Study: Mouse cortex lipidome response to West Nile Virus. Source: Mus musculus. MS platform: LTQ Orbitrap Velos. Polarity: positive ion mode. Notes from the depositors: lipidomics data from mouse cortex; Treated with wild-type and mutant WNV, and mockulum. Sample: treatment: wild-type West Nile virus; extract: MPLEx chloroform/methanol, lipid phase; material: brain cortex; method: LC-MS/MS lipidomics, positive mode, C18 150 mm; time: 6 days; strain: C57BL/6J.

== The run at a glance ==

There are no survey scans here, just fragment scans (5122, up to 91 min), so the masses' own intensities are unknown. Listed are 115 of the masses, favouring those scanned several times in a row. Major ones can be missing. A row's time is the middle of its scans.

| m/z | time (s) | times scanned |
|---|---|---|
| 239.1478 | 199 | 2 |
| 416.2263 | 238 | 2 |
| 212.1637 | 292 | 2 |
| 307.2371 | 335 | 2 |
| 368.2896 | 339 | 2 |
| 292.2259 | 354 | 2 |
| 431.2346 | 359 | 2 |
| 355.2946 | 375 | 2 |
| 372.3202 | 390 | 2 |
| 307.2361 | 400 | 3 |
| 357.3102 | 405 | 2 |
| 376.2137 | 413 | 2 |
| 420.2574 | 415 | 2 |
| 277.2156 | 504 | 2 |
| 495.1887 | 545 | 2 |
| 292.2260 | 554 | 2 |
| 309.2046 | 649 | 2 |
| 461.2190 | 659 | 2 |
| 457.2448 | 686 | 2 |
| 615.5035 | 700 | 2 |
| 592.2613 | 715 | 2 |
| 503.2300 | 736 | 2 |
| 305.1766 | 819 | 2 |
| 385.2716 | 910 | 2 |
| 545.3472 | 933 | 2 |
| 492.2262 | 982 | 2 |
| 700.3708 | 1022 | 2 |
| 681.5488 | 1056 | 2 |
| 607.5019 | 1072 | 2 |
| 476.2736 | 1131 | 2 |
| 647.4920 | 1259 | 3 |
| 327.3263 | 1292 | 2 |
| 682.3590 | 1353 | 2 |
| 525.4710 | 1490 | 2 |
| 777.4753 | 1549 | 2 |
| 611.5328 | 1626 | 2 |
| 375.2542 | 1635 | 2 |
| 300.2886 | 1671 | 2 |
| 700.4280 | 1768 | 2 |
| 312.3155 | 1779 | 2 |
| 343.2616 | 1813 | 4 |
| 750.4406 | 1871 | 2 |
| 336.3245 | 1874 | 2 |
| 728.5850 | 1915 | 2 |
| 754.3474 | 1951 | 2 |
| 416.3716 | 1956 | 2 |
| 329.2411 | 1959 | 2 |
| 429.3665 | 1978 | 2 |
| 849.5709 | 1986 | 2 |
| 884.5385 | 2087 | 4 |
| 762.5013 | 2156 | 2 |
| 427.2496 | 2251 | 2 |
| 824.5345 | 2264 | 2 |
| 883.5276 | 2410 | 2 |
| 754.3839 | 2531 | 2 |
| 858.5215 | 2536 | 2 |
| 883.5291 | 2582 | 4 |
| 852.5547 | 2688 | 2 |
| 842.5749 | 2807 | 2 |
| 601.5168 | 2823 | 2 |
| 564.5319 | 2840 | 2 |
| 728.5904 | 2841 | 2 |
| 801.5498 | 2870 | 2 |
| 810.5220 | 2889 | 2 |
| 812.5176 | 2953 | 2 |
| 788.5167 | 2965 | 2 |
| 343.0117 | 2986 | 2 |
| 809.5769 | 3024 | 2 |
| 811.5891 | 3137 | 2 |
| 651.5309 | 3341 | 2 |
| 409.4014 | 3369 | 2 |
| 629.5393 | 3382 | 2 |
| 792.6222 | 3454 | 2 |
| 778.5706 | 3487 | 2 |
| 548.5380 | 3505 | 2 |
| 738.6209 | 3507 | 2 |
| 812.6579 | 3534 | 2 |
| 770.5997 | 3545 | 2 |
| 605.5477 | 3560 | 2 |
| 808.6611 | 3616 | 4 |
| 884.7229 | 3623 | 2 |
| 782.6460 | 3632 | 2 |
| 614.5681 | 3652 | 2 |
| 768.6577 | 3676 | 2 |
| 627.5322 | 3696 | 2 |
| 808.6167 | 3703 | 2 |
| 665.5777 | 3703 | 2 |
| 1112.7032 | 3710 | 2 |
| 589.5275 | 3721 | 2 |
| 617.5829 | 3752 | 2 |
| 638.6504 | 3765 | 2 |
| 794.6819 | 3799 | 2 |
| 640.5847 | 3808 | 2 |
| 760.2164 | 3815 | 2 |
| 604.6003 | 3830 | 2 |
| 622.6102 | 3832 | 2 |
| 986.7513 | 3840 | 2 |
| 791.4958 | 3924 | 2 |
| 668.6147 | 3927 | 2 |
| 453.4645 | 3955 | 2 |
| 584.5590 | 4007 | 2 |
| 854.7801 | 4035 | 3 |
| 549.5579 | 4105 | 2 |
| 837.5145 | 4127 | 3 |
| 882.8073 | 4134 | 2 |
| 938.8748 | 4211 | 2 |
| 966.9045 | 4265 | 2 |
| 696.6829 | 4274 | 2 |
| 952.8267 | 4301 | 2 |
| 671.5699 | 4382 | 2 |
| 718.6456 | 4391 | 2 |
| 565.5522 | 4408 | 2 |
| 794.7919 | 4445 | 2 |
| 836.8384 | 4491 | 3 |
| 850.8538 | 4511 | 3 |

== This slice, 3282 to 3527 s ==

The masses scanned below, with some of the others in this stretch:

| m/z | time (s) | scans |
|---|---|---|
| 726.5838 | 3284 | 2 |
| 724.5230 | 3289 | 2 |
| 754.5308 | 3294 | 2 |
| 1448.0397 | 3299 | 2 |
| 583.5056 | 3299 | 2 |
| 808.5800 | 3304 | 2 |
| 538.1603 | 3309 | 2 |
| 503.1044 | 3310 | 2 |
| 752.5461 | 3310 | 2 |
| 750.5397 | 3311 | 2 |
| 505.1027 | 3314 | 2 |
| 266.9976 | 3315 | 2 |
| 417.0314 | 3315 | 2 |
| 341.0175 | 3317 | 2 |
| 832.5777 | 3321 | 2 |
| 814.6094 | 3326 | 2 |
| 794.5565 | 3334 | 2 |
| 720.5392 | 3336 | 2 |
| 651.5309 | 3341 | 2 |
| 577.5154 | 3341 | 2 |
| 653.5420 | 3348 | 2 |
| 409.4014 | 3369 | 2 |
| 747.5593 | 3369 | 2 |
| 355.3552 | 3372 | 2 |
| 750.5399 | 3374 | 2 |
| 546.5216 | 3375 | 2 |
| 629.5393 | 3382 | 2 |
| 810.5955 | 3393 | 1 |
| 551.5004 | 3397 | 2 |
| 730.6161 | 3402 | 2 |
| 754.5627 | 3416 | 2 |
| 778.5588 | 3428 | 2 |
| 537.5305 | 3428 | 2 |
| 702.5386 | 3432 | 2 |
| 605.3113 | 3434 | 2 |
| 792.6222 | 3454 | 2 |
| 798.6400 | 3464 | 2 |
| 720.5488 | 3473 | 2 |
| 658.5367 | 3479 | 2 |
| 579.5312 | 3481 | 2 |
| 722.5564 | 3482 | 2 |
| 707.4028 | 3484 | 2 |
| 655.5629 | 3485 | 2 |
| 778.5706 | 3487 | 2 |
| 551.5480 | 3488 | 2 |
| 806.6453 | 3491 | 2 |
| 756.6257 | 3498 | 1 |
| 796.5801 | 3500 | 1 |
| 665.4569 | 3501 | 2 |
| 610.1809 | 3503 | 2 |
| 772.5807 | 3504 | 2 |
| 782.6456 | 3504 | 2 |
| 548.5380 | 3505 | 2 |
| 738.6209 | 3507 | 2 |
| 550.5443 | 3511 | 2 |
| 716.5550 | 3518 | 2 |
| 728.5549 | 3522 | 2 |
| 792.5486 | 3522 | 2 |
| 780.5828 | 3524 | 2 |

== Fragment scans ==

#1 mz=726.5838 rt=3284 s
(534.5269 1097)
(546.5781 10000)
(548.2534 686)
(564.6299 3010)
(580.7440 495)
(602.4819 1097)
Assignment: Tentative composition C42H80NO8+.

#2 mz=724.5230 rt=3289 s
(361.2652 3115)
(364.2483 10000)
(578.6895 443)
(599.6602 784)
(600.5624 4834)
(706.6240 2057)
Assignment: Composition C41H75NO7P+; not identified further. (p = 0.98). Class: Glycerophospholipids. This scan alone may not settle the call.
Peak assignments: 364.2483: C21H34NO4+

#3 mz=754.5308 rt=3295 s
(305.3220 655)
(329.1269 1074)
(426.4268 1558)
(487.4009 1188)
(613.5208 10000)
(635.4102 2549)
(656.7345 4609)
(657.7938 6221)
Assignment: A weak lead: PE 35:1, C40H78NO8P, [M+Na]+.

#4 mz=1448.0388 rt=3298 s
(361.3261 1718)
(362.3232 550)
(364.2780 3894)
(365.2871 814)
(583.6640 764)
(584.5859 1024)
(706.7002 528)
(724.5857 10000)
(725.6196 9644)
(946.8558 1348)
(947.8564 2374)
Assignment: Tentative composition C82H149N2O14P2+. Another ion of the same compound would help confirm this. Much of the strong signal is not assigned to this ion.

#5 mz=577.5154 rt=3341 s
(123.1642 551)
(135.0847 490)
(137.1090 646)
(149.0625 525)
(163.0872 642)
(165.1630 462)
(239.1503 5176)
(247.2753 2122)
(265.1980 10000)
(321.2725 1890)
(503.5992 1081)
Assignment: Composition C37H69O4+; not identified further. This scan alone may not settle the call.

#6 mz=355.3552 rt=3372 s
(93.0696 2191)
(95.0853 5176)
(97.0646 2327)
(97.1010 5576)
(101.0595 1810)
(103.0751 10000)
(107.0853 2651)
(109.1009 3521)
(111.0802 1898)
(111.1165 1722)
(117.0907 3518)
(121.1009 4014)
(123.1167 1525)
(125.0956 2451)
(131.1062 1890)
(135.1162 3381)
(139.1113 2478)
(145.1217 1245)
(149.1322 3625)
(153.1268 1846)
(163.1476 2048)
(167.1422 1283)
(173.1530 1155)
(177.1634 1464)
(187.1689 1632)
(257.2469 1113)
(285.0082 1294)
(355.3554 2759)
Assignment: Composition C23H47O2+; not identified further. (p = 0.99). Class: Fatty Acyls.
Peak assignments: 355.3554: precursor; 257.2469: C16H33O2+ (C7H14 lost); 187.1689: C11H23O2+; 177.1634: C13H21+; 173.1530: C10H21O2+; 167.1422: C11H19O+; 163.1476: C12H19+; 153.1268: C10H17O+; 149.1322: C11H17+; 145.1217: C8H17O2+; 139.1113: C9H15O+; 135.1162: C10H15+; 131.1062: C7H15O2+; 125.0956: C8H13O+; 123.1167: C9H15+; 121.1009: C9H13+; 117.0907: C6H13O2+; 111.1165: C8H15+; 111.0802: C7H11O+; 109.1009: C8H13+; 107.0853: C8H11+; 103.0751: C5H11O2+; 101.0595: C5H9O2+; 97.1010: C7H13+; 97.0646: C6H9O+; 95.0853: C7H11+; 93.0696: C7H9+

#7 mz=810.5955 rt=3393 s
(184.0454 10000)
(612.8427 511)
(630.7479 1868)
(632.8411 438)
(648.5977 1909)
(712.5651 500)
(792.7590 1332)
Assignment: Tentative composition C46H85NO8P+.

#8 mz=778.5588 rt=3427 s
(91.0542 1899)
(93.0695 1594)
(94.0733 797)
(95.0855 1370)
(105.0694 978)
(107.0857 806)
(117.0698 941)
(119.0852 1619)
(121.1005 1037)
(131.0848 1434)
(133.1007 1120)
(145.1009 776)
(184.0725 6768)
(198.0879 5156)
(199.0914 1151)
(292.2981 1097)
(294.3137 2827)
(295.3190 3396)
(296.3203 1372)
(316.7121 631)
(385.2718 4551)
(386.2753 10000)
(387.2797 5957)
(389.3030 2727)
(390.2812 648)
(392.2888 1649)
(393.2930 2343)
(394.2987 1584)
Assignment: Fragments with one fitting formula: 145.1009 C11H13+, 133.1007 C10H13+, 131.0848 C10H11+, 121.1005 C9H13+, 119.0852 C9H11+, 117.0698 C9H9+, 107.0857 C8H11+, 105.0694 C8H9+, 95.0855 C7H11+, 93.0695 C7H9+, 91.0542 C7H7+.

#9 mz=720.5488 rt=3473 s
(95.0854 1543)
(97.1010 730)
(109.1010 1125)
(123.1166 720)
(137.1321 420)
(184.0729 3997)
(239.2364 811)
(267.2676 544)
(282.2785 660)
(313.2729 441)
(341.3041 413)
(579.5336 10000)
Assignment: Composition C39H79NO8P+; not identified further. (p = 1.00). Class: Glycerophospholipids.
Peak assignments: 579.5336: C37H71O4+; 341.3041: C21H41O3+; 313.2729: C19H37O3+; 282.2785: C18H36NO+; 267.2676: C18H35O+; 239.2364: C16H31O+; 184.0729: C5H15NO4P+; 137.1321: C10H17+; 123.1166: C9H15+; 109.1010: C8H13+; 97.1010: C7H13+; 95.0854: C7H11+

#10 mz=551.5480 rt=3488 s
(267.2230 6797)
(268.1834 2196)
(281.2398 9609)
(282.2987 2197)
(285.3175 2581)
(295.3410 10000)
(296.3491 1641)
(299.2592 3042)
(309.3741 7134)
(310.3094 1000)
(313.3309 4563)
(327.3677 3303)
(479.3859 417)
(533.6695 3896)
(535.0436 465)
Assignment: Composition C35H71N2O2+; not identified further. This scan alone may not settle the call. Much of the strong signal is not assigned to this ion.

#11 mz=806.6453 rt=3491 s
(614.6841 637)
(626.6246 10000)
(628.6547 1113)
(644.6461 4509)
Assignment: Likely formula C48H87NO8 ([M+H]+, ion C48H88NO8+). This scan alone may not settle the call. (p = 0.88).
Peak assignments: 626.6246: C43H80NO+

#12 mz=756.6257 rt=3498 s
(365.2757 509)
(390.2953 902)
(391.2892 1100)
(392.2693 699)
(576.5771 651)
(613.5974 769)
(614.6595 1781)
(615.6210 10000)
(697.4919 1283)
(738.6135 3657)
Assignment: Tentative formulas, best first: C44H87NO6P+ 0.33.

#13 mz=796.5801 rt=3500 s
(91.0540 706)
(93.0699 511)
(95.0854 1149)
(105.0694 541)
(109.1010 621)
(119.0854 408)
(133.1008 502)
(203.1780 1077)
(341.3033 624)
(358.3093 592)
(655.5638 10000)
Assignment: Level 3: PE 40:4 | C45H82NO8P | [M+H]+. Only the total of carbons and double bonds is known.
Peak assignments: 655.5638: C43H75O4+; 358.3093: C24H40NO+; 341.3033: C21H41O3+; 203.1780: C15H23+; 133.1008: C10H13+; 119.0854: C9H11+; 109.1010: C8H13+; 105.0694: C8H9+; 95.0854: C7H11+; 93.0699: C7H9+; 91.0540: C7H7+

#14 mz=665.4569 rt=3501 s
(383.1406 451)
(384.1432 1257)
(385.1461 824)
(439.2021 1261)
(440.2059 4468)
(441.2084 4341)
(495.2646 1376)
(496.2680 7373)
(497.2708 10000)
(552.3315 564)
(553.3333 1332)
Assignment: Tentative composition C42H64O4P+. What was isolated is the M+2 isotope of that ion.

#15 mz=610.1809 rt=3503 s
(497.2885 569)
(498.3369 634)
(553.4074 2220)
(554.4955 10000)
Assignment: Reads as siloxane background ion. This scan alone may not settle the call. (p = 0.93)

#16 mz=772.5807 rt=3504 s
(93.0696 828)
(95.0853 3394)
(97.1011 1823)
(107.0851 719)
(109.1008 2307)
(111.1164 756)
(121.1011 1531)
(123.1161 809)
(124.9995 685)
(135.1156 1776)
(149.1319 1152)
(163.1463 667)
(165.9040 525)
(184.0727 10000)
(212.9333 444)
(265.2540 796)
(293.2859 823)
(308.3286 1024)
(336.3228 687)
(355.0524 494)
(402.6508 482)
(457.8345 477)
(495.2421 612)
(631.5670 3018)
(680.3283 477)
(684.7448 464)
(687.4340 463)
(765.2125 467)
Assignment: Composition C43H83NO8P+; not identified further. (p = 1.00). Class: Glycerophospholipids.
Peak assignments: 631.5670: C41H75O4+; 184.0727: C5H15NO4P+; 149.1319: C11H17+; 135.1156: C10H15+; 124.9995: C2H6O4P+; 123.1161: C9H15+; 121.1011: C9H13+; 111.1164: C8H15+; 109.1008: C8H13+; 107.0851: C8H11+; 97.1011: C7H13+; 95.0853: C7H11+; 93.0696: C7H9+

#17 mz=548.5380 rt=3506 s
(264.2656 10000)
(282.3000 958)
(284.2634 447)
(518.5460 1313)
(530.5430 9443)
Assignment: Tentative composition C36H70NO2+. Much of the strong signal is not assigned to this ion.

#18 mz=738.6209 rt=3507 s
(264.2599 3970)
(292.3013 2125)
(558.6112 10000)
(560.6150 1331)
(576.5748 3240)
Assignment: Composition C44H84NO7+; not identified further. This scan alone may not settle the call.

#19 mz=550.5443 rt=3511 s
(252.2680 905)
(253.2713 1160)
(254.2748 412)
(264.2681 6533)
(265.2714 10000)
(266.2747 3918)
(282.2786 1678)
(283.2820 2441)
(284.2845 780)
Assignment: Composition C36H70NO2+; not identified further. What was isolated is the M+2 isotope of that ion.

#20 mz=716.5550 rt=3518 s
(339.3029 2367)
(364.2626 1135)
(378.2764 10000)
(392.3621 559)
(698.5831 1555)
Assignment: Tentative composition C40H79NO7P+. (p = 0.80). Class: Glycerophospholipids.
Peak assignments: 364.2626: C25H34NO+; 339.3029: C25H39+

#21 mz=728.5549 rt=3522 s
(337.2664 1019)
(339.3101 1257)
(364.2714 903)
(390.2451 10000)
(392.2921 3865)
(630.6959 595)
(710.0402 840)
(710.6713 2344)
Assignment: Tentative composition C41H79NO7P+. (p = 0.80) Class: Glycerophospholipids.

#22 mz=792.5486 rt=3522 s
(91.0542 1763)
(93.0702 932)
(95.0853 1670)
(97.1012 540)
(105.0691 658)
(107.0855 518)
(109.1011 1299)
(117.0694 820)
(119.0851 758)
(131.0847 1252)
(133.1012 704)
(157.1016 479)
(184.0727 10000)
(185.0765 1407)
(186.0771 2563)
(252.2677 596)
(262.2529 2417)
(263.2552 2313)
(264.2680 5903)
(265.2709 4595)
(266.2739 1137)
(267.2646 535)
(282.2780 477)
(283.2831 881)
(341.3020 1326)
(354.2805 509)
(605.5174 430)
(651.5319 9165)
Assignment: Composition C45H79NO8P+; not identified further. This scan alone may not settle the call. (p = 0.92).
Peak assignments: 282.2780: C18H36NO+; 264.2680: C18H34N+; 262.2529: C18H32N+; 252.2677: C17H34N+; 184.0727: C5H15NO4P+; 157.1016: C12H13+; 133.1012: C10H13+; 131.0847: C10H11+; 119.0851: C9H11+; 117.0694: C9H9+; 109.1011: C8H13+; 107.0855: C8H11+; 105.0691: C8H9+; 97.1012: C7H13+; 95.0853: C7H11+; 93.0702: C7H9+; 91.0542: C7H7+

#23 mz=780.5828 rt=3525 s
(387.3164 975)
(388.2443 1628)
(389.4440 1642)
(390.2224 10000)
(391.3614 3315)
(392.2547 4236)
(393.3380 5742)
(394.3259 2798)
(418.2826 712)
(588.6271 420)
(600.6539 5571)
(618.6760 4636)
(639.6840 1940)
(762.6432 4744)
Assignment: Tentative composition C45H83NO7P+. This scan alone may not settle the call.

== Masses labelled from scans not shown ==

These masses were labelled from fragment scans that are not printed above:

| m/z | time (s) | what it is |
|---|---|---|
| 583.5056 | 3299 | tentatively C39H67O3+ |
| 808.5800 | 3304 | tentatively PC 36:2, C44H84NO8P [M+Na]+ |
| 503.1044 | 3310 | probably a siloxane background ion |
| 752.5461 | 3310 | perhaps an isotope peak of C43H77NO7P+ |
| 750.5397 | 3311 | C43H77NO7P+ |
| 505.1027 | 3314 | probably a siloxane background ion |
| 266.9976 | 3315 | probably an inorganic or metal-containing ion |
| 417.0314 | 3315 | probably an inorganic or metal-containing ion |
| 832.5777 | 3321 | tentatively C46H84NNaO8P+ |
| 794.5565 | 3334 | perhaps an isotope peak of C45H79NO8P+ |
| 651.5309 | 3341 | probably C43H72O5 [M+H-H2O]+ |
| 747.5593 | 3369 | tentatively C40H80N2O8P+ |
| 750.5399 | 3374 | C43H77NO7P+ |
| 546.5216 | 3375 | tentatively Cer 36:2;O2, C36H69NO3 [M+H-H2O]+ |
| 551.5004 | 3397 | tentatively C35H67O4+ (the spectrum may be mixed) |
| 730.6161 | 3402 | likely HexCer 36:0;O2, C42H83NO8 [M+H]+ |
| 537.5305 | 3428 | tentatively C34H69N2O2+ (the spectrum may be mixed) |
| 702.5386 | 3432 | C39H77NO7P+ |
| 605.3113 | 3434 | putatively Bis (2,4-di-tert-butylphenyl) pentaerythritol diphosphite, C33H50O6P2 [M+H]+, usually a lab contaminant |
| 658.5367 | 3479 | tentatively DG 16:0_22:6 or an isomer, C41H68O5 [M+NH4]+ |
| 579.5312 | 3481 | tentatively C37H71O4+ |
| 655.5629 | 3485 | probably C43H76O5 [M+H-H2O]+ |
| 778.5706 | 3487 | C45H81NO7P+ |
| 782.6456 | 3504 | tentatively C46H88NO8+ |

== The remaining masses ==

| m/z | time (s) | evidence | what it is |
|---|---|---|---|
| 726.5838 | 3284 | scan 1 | tentatively C42H80NO8+ |
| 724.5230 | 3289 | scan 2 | probably C41H75NO7P+ |
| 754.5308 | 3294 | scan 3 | tentatively PE 35:1, C40H78NO8P [M+Na]+ |
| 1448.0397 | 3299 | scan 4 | tentatively C82H149N2O14P2+ (the spectrum may be mixed) |
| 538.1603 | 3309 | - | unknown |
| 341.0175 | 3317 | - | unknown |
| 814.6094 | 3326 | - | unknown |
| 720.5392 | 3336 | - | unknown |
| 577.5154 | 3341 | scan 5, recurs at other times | probably C37H69O4+ (perhaps background, or a peak's tail) |
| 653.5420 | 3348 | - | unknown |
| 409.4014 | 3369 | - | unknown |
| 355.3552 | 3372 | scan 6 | C23H47O2+ |
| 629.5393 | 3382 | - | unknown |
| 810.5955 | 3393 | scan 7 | tentatively C46H85NO8P+ |
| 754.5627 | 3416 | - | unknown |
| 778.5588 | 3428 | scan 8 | unknown |
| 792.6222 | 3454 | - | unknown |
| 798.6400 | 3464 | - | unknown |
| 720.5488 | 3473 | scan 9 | C39H79NO8P+ |
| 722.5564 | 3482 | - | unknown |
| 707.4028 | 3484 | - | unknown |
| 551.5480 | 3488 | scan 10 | probably C35H71N2O2+ (the spectrum may be mixed) |
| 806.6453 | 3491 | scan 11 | probably C48H87NO8 [M+H]+ |
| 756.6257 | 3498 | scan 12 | unknown |
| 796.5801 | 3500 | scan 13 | PE 40:4, C45H82NO8P [M+H]+ |
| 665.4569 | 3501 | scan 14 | perhaps an isotope peak of C42H64O4P+ |
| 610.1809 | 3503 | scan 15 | probably a siloxane background ion |
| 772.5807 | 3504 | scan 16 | C43H83NO8P+ |
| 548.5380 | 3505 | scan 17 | tentatively C36H70NO2+ (the spectrum may be mixed) |
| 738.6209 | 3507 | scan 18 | probably C44H84NO7+ |
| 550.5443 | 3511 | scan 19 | perhaps an isotope peak of C36H70NO2+ |
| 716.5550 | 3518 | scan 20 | tentatively C40H79NO7P+ |
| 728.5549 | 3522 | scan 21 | tentatively C41H79NO7P+ |
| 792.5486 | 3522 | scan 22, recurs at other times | probably C45H79NO8P+ (perhaps background, or a peak's tail) |
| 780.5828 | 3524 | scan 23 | tentatively C45H83NO7P+ |